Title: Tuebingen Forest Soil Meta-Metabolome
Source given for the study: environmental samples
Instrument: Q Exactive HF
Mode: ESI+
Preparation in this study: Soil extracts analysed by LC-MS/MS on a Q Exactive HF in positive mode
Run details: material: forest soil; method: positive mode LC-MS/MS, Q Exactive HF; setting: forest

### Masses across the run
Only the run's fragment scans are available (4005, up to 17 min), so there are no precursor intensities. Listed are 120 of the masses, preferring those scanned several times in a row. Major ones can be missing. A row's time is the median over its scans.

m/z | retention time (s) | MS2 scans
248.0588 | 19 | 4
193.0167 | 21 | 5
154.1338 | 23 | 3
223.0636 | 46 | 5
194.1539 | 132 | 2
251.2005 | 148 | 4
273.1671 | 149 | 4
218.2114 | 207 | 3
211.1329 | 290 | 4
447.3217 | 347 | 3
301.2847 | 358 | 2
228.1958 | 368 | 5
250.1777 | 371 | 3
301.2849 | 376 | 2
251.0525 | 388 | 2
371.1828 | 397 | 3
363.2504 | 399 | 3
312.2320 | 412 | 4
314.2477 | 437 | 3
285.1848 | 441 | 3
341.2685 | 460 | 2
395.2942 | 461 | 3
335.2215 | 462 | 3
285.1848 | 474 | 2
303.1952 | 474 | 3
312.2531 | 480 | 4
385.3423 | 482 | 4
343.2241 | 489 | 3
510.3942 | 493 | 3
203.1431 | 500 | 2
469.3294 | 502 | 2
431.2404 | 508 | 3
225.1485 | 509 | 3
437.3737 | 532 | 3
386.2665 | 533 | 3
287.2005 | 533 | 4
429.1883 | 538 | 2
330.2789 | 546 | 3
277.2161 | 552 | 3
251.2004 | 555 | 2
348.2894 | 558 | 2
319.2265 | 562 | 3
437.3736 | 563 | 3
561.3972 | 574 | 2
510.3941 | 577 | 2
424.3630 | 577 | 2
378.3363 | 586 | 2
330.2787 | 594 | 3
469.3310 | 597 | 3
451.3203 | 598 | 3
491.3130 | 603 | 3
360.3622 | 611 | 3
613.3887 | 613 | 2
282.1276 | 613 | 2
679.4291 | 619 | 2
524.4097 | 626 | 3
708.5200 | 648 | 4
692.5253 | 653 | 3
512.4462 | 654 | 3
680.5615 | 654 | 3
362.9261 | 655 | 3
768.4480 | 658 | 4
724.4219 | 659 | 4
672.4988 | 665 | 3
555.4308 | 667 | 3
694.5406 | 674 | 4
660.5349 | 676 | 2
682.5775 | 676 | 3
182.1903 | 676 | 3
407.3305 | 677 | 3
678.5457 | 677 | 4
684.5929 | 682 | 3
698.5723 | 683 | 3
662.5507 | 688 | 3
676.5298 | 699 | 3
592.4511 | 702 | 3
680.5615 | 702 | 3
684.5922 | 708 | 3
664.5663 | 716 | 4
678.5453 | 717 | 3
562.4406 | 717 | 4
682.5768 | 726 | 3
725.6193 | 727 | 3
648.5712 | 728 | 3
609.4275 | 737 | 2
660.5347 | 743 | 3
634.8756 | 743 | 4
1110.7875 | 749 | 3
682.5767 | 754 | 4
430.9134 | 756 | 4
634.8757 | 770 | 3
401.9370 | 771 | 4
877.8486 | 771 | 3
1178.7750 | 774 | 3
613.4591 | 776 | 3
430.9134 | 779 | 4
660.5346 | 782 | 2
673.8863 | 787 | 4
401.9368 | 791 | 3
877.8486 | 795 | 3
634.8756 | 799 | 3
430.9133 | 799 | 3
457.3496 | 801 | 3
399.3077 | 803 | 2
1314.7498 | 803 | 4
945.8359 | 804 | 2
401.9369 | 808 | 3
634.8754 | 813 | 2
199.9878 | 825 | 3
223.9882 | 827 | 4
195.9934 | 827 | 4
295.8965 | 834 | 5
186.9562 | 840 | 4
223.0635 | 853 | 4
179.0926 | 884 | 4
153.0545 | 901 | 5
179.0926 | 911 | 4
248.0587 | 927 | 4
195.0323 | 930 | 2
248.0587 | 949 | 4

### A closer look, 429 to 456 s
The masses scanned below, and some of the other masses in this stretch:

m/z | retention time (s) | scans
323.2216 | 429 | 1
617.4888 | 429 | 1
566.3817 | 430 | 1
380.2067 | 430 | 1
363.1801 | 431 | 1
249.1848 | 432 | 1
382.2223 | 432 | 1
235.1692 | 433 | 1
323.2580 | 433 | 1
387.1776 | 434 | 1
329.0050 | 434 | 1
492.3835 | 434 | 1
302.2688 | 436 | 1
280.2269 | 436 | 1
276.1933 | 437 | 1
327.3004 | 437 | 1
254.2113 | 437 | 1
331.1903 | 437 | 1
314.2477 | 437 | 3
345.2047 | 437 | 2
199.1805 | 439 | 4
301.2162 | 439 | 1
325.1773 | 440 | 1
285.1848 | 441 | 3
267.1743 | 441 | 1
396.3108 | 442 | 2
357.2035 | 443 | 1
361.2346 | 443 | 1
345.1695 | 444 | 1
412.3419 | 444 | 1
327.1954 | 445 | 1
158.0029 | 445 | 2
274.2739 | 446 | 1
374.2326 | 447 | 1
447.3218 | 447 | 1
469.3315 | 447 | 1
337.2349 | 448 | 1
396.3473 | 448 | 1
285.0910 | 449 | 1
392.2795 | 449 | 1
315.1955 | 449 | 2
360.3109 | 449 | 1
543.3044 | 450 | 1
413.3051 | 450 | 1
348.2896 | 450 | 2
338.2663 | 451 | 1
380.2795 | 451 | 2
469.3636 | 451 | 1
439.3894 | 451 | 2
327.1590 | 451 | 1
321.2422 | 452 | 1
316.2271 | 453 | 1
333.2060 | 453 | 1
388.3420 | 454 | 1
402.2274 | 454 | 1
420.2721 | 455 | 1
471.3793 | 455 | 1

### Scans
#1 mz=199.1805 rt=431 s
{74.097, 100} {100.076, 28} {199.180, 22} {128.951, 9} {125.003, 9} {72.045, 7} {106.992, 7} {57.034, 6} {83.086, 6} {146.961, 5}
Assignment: Ion C11H23N2O+, likely [M+H]+ of C11H22N2O; structure open. Class: Organic carbonic acids and derivatives.
Peak formulas, by exact mass: 57.034 C3H5O+ | 72.045 C3H6NO+ | 74.097 C4H12N+ | 83.086 C6H11+ | 100.076 C5H10NO+ (loss of C6H13N) | 199.180 precursor
Candidates for C11H22N2O [M+H]+, with the chance of each: 0.45 3-cyclohexyl-1,1-diethylurea, CCN(CC)C(=O)NC1CCCCC1 | 0.55 not listed

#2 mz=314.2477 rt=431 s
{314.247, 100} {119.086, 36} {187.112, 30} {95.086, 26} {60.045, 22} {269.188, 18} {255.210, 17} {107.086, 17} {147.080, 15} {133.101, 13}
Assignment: Composition C21H32NO+; not identified further.
Peak formulas, by exact mass: 60.045 C2H6NO+ | 95.086 C7H11+ | 107.086 C8H11+ | 119.086 C9H11+ | 147.080 C10H11O+ | 187.112 C13H15O+ | 314.247 precursor

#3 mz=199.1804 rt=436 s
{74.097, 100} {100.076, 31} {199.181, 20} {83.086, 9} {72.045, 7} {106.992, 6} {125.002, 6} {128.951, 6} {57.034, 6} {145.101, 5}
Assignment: Ion C11H23N2O+, likely [M+H]+ of C11H22N2O; structure open. Class: Organic carbonic acids and derivatives.
Peak formulas, by exact mass: 57.034 C3H5O+ | 72.045 C3H6NO+ | 74.097 C4H12N+ | 83.086 C6H11+ | 100.076 C5H10NO+ (loss of C6H13N) | 199.181 precursor
Candidates for C11H22N2O [M+H]+, with the chance of each: 0.45 3-cyclohexyl-1,1-diethylurea, CCN(CC)C(=O)NC1CCCCC1 | 0.55 not listed

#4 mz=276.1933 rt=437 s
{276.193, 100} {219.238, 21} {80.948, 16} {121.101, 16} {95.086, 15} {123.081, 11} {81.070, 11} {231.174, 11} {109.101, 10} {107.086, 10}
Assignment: Composition C15H27NNaO2+; not identified further. Another ion of the same compound would help confirm this.
Peak formulas, by exact mass: 81.070 C6H9+ | 95.086 C7H11+ | 107.086 C8H11+ | 109.101 C8H13+ | 123.081 C8H11O+ | 276.193 precursor

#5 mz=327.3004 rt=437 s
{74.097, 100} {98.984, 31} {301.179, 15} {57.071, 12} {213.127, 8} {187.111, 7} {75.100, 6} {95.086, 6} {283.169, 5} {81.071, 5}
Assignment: Composition C19H39N2O2+; not identified further.
Peak formulas, by exact mass: 57.071 C4H9+ | 74.097 C4H12N+ | 81.071 C6H9+ | 95.086 C7H11+

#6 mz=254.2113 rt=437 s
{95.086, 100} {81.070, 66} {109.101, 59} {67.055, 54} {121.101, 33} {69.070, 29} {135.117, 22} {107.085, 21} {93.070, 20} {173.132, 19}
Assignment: Composition C15H28NO2+; not identified further.
Peak formulas, by exact mass: 67.055 C5H7+ | 69.070 C5H9+ | 81.070 C6H9+ | 93.070 C7H9+ | 95.086 C7H11+ | 107.085 C8H11+ | 109.101 C8H13+ | 173.132 C13H17+

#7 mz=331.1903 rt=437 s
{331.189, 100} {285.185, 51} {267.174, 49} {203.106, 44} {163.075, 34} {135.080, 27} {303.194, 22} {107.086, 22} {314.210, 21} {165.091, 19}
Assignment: Ion C20H27O4+, likely [M+H]+ of C20H26O4; structure open.
Peak formulas, by exact mass: 107.086 C8H11+ | 135.080 C9H11O+ | 163.075 C10H11O2+ | 165.091 C10H13O2+ | 203.106 C13H15O2+ | 267.174 C19H23O+ (loss of CH2O2 + H2O) | 285.185 C19H25O2+ (loss of CH2O2) | 331.189 precursor

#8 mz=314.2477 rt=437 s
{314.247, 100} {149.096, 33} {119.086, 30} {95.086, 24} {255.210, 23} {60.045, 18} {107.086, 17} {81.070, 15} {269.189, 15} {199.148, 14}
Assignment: Composition C21H32NO+; not identified further.
Peak formulas, by exact mass: 60.045 C2H6NO+ | 81.070 C6H9+ | 95.086 C7H11+ | 107.086 C8H11+ | 119.086 C9H11+ | 149.096 C10H13O+ | 199.148 C15H19+ | 255.210 C19H27+ (loss of C2H5NO) | 269.189 C19H25O+ (loss of C2H7N) | 314.247 precursor

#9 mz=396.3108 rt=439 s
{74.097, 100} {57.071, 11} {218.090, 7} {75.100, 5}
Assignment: Composition C23H42NO4+; not identified further.
Peak formulas, by exact mass: 57.071 C4H9+ | 74.097 C4H12N+

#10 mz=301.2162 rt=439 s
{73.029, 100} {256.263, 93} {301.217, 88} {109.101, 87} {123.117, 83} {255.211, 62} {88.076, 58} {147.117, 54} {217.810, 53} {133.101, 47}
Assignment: Mass differences fit CH2O2 to 255.211. By mass alone: 147.117 C11H15+, 123.117 C9H15+, 109.101 C8H13+, 88.076 C4H10NO+, 73.029 C3H5O2+. Formula: undetermined. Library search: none.

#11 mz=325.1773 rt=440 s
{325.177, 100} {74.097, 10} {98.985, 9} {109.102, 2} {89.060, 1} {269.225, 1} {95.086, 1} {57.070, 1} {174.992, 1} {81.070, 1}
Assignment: Tentative composition C19H26NaO3+. May be an in-source fragment.
Peak formulas, by exact mass: 57.070 C4H9+ | 81.070 C6H9+ | 95.086 C7H11+ | 109.102 C8H13+ | 325.177 precursor

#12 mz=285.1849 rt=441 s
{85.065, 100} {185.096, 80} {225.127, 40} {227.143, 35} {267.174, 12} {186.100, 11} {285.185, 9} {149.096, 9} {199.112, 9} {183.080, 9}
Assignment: Composition C19H25O2+; not identified further.
Peak formulas, by exact mass: 85.065 C5H9O+ | 149.096 C10H13O+ | 183.080 C13H11O+ | 185.096 C13H13O+ | 199.112 C14H15O+ (loss of C5H10O) | 225.127 C16H17O+ (loss of C3H8O) | 227.143 C16H19O+ (loss of C3H6O) | 267.174 C19H23O+ (loss of H2O) | 285.185 precursor

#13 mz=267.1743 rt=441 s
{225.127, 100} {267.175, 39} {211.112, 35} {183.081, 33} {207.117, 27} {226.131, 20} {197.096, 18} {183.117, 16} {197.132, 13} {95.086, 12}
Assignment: Composition C19H23O+; not identified further.
Peak formulas, by exact mass: 95.086 C7H11+ | 183.081 C13H11O+ (loss of C6H12) | 183.117 C14H15+ (loss of C5H8O) | 197.096 C14H13O+ (loss of C5H10) | 197.132 C15H17+ (loss of C4H6O) | 207.117 C16H15+ (loss of C3H8O) | 211.112 C15H15O+ (loss of C4H8) | 225.127 C16H17O+ (loss of C3H6) | 267.175 precursor

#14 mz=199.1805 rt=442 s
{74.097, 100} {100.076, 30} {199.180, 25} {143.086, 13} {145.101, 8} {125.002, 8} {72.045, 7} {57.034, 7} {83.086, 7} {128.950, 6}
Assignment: Ion C11H23N2O+, likely [M+H]+ of C11H22N2O; structure open. Class: Organic carbonic acids and derivatives.
Peak formulas, by exact mass: 57.034 C3H5O+ | 72.045 C3H6NO+ | 74.097 C4H12N+ | 83.086 C6H11+ | 100.076 C5H10NO+ (loss of C6H13N) | 199.180 precursor
Candidates for C11H22N2O [M+H]+, with the chance of each: 0.20 3-cyclohexyl-1,1-diethylurea, CCN(CC)C(=O)NC1CCCCC1 | 0.80 not listed

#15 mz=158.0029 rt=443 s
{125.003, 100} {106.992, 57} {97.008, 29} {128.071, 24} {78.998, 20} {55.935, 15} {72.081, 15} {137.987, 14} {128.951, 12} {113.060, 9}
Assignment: Formula: undetermined. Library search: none.

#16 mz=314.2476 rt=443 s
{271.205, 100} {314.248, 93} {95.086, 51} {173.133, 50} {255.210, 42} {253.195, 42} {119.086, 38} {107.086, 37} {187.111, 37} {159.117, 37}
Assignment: Composition C21H32NO+; not identified further.
Peak formulas, by exact mass: 95.086 C7H11+ | 107.086 C8H11+ | 119.086 C9H11+ | 159.117 C12H15+ | 173.133 C13H17+ | 187.111 C13H15O+ | 253.195 C19H25+ (loss of C2H7NO) | 271.205 C19H27O+ (loss of C2H5N) | 314.248 precursor

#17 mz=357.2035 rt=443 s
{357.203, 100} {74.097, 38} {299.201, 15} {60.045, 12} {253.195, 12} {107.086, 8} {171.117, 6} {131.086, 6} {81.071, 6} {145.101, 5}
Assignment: Ion C20H30NaO4+, likely [M+Na]+ of C20H30O4; structure open. A better scan would help confirm this.
Peak formulas, by exact mass: 81.071 C6H9+ | 107.086 C8H11+ | 131.086 C10H11+ | 145.101 C11H13+ | 171.117 C13H15+ | 253.195 C19H25+ | 299.201 C20H27O2+ | 357.203 precursor

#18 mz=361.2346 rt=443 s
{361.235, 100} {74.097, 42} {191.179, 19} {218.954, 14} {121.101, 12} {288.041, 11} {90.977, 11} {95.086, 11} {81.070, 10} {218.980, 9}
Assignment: Ion C20H34NaO4+, likely [M+Na]+ of C20H34O4; structure open. Another ion of the same compound would help confirm this.
Peak formulas, by exact mass: 81.070 C6H9+ | 95.086 C7H11+ | 191.179 C14H23+ | 361.235 precursor

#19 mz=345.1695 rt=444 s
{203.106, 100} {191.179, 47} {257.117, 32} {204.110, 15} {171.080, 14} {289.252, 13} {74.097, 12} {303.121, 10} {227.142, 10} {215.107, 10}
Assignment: Ion C20H25O5+, likely [M+H]+ of C20H24O5; structure open.
Peak formulas, by exact mass: 171.080 C12H11O+ | 203.106 C13H15O2+ | 215.107 C14H15O2+ | 257.117 C16H17O3+ (loss of C4H8O2)

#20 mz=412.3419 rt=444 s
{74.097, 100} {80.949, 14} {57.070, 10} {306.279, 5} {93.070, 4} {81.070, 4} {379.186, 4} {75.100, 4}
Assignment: Composition C24H46NO4+; not identified further.
Peak formulas, by exact mass: 57.070 C4H9+ | 74.097 C4H12N+ | 81.070 C6H9+ | 93.070 C7H9+ | 306.279 C20H36NO+

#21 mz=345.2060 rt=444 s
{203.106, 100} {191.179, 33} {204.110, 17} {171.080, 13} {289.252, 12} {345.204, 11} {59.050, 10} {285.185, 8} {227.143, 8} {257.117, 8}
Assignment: Ion C21H29O4+, likely [M+H]+ of C21H28O4; structure open. Class: Prenol lipids.
Peak formulas, by exact mass: 59.050 C3H7O+ | 171.080 C12H11O+ | 191.179 C14H23+ | 203.106 C13H15O2+ | 227.143 C16H19O+ | 257.117 C16H17O3+ (loss of C5H12O) | 285.185 C19H25O2+ (loss of C2H4O2) | 345.204 precursor
Candidates for C21H28O4 [M+H]+, with the chance of each: 0.38 Methyl 15-hydroxy-7-oxodehydroabietate, COC(=O)C1(C)CCCC2(C)c3ccc(C(C)(C)O)cc3C(=O)CC12 | 0.27 COC(=O)C1(C)CCCC2(C)c3cc(OC)c(C(C)=O)cc3CCC12 | 0.05 COC(=O)C1(C)CCCC2(C)c3cc(O)c(C(C)C)cc3C(=O)CC12 | 0.30 not listed

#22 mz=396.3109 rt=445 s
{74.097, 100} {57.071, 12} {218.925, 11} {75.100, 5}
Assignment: Tentative composition C23H42NO4+.
Peak formulas, by exact mass: 57.071 C4H9+

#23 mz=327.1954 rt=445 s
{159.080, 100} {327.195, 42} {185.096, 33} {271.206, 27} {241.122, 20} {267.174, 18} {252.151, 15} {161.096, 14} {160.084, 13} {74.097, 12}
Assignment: Composition C21H27O3+; not identified further.
Peak formulas, by exact mass: 159.080 C11H11O+ | 161.096 C11H13O+ | 185.096 C13H13O+ | 241.122 C16H17O2+ (loss of C5H10O) | 252.151 C18H20O+• | 267.174 C19H23O+ (loss of C2H4O2) | 271.206 C19H27O+ (loss of C2O2) | 327.195 precursor

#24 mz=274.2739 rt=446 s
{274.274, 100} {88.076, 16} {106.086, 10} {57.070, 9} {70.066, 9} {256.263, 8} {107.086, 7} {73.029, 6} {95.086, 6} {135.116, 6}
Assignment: Composition C16H36NO2+; not identified further.
Peak formulas, by exact mass: 57.070 C4H9+ | 73.029 C3H5O2+ | 95.086 C7H11+ | 107.086 C8H11+ | 256.263 C16H34NO+ (loss of H2O) | 274.274 precursor

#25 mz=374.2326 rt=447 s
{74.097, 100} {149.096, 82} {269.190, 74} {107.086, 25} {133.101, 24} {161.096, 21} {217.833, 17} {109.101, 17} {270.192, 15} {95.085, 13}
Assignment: Composition C22H32NO4+; not identified further.
Peak formulas, by exact mass: 74.097 C4H12N+ | 95.085 C7H11+ | 107.086 C8H11+ | 109.101 C8H13+ | 149.096 C10H13O+ | 161.096 C11H13O+ | 269.190 C19H25O+

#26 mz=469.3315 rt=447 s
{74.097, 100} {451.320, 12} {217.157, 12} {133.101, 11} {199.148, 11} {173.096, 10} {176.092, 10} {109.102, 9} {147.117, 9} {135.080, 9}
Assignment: Composition C30H45O4+; not identified further. A better scan would help confirm this. Much of the strong signal is not assigned to this ion.

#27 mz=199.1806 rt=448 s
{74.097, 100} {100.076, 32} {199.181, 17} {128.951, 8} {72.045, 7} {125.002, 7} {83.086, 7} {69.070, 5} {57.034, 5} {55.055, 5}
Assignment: Ion C11H23N2O+, likely [M+H]+ of C11H22N2O; structure open. Class: Organic carbonic acids and derivatives.
Peak formulas, by exact mass: 55.055 C4H7+ | 57.034 C3H5O+ | 69.070 C5H9+ | 72.045 C3H6NO+ | 74.097 C4H12N+ | 83.086 C6H11+ | 100.076 C5H10NO+ (loss of C6H13N) | 199.181 precursor
Candidates for C11H22N2O [M+H]+, with the chance of each: 0.45 3-cyclohexyl-1,1-diethylurea, CCN(CC)C(=O)NC1CCCCC1 | 0.55 not listed

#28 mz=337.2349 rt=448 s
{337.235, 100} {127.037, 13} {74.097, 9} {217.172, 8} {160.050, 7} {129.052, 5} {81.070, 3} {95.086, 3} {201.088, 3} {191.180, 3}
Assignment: Tentative composition C18H34NaO4+.
Peak formulas, by exact mass: 81.070 C6H9+ | 95.086 C7H11+ | 127.037 C4H8NaO3+ | 129.052 C4H10NaO3+ | 191.180 C14H23+ | 337.235 precursor

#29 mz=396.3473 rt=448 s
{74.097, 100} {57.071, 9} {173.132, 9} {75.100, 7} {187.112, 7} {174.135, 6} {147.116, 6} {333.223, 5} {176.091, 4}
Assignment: Composition C24H46NO3+; not identified further.
Peak formulas, by exact mass: 57.071 C4H9+ | 74.097 C4H12N+ | 147.116 C11H15+ | 173.132 C13H17+ | 187.112 C13H15O+

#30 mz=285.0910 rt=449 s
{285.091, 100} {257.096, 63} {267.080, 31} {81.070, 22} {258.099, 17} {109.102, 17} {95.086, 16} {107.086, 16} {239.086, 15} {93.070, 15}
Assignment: Ion C20H13O2+, likely [M+H]+ of C20H12O2; structure open.

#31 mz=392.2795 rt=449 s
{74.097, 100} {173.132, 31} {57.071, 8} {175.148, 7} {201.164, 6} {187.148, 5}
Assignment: Tentative composition C23H38NO4+.
Peak formulas, by exact mass: 57.071 C4H9+ | 74.097 C4H12N+ | 173.132 C13H17+ | 175.148 C13H19+ | 187.148 C14H19+ | 201.164 C15H21+

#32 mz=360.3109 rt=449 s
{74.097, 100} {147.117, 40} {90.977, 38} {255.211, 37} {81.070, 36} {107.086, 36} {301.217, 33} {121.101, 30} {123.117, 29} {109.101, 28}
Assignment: By mass alone: 147.117 C11H15+, 123.117 C9H15+, 109.101 C8H13+, 107.086 C8H11+, 81.070 C6H9+. Formula: undetermined. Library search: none.

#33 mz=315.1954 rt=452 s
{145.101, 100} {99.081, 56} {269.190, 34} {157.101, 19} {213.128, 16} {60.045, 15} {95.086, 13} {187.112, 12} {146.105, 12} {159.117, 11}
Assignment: Composition C20H27O3+; not identified further.
Peak formulas, by exact mass: 95.086 C7H11+ | 99.081 C6H11O+ | 145.101 C11H13+ | 157.101 C12H13+ | 159.117 C12H15+ | 187.112 C13H15O+ | 213.128 C15H17O+ | 269.190 C19H25O+ (loss of CH2O2)

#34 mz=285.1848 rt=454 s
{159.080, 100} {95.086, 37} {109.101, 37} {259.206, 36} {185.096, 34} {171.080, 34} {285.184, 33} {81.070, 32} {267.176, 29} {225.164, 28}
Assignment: Composition C19H25O2+; not identified further.
Peak formulas, by exact mass: 81.070 C6H9+ | 95.086 C7H11+ | 109.101 C8H13+ | 159.080 C11H11O+ | 171.080 C12H11O+ | 185.096 C13H13O+ | 225.164 C17H21+ (loss of C2H4O2) | 285.184 precursor

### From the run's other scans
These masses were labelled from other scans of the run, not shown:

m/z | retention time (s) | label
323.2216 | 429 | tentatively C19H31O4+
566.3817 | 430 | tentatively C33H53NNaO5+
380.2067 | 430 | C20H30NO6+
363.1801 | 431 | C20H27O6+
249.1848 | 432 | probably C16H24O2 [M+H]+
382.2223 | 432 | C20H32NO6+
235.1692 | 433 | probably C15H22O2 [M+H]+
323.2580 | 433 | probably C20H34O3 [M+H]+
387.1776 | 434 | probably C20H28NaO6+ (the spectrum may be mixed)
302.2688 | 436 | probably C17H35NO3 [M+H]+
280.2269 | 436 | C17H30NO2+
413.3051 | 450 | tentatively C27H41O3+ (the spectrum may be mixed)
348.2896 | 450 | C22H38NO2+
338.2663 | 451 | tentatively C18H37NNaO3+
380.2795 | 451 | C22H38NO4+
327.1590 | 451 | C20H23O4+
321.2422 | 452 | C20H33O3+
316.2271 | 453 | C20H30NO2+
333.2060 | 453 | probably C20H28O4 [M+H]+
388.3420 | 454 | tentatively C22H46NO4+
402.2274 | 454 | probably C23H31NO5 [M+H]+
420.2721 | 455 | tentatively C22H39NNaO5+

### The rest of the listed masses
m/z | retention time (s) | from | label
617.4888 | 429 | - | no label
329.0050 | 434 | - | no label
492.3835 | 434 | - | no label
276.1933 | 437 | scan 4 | probably C15H27NNaO2+
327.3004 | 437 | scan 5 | C19H39N2O2+
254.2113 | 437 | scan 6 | C15H28NO2+
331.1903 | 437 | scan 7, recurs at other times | probably C20H26O4 [M+H]+ (perhaps background, or a peak's tail)
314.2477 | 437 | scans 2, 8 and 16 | C21H32NO+
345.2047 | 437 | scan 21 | probably C21H28O4 [M+H]+
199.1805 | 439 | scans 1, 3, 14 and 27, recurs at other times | probably C11H22N2O [M+H]+ (perhaps background, or a peak's tail)
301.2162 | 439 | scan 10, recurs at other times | no label (perhaps background, or a peak's tail)
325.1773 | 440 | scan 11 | tentatively C19H26NaO3+
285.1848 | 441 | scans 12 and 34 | C19H25O2+
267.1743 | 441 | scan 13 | C19H23O+
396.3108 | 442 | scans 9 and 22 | C23H42NO4+
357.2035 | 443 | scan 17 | probably C20H30O4 [M+Na]+
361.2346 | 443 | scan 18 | probably C20H34O4 [M+Na]+
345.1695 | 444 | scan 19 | probably C20H24O5 [M+H]+
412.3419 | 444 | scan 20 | C24H46NO4+
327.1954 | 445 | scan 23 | C21H27O3+
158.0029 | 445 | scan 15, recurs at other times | no label (perhaps background, or a peak's tail)
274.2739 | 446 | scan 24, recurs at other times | C16H36NO2+ (perhaps background, or a peak's tail)
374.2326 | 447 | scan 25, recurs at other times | C22H32NO4+ (perhaps background, or a peak's tail)
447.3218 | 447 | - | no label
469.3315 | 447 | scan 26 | probably C30H45O4+ (the spectrum may be mixed)
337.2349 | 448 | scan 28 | tentatively C18H34NaO4+
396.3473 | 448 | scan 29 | C24H46NO3+
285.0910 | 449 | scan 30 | probably C20H12O2 [M+H]+
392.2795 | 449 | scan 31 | tentatively C23H38NO4+
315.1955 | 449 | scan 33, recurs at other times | C20H27O3+ (perhaps background, or a peak's tail)
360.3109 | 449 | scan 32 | no label
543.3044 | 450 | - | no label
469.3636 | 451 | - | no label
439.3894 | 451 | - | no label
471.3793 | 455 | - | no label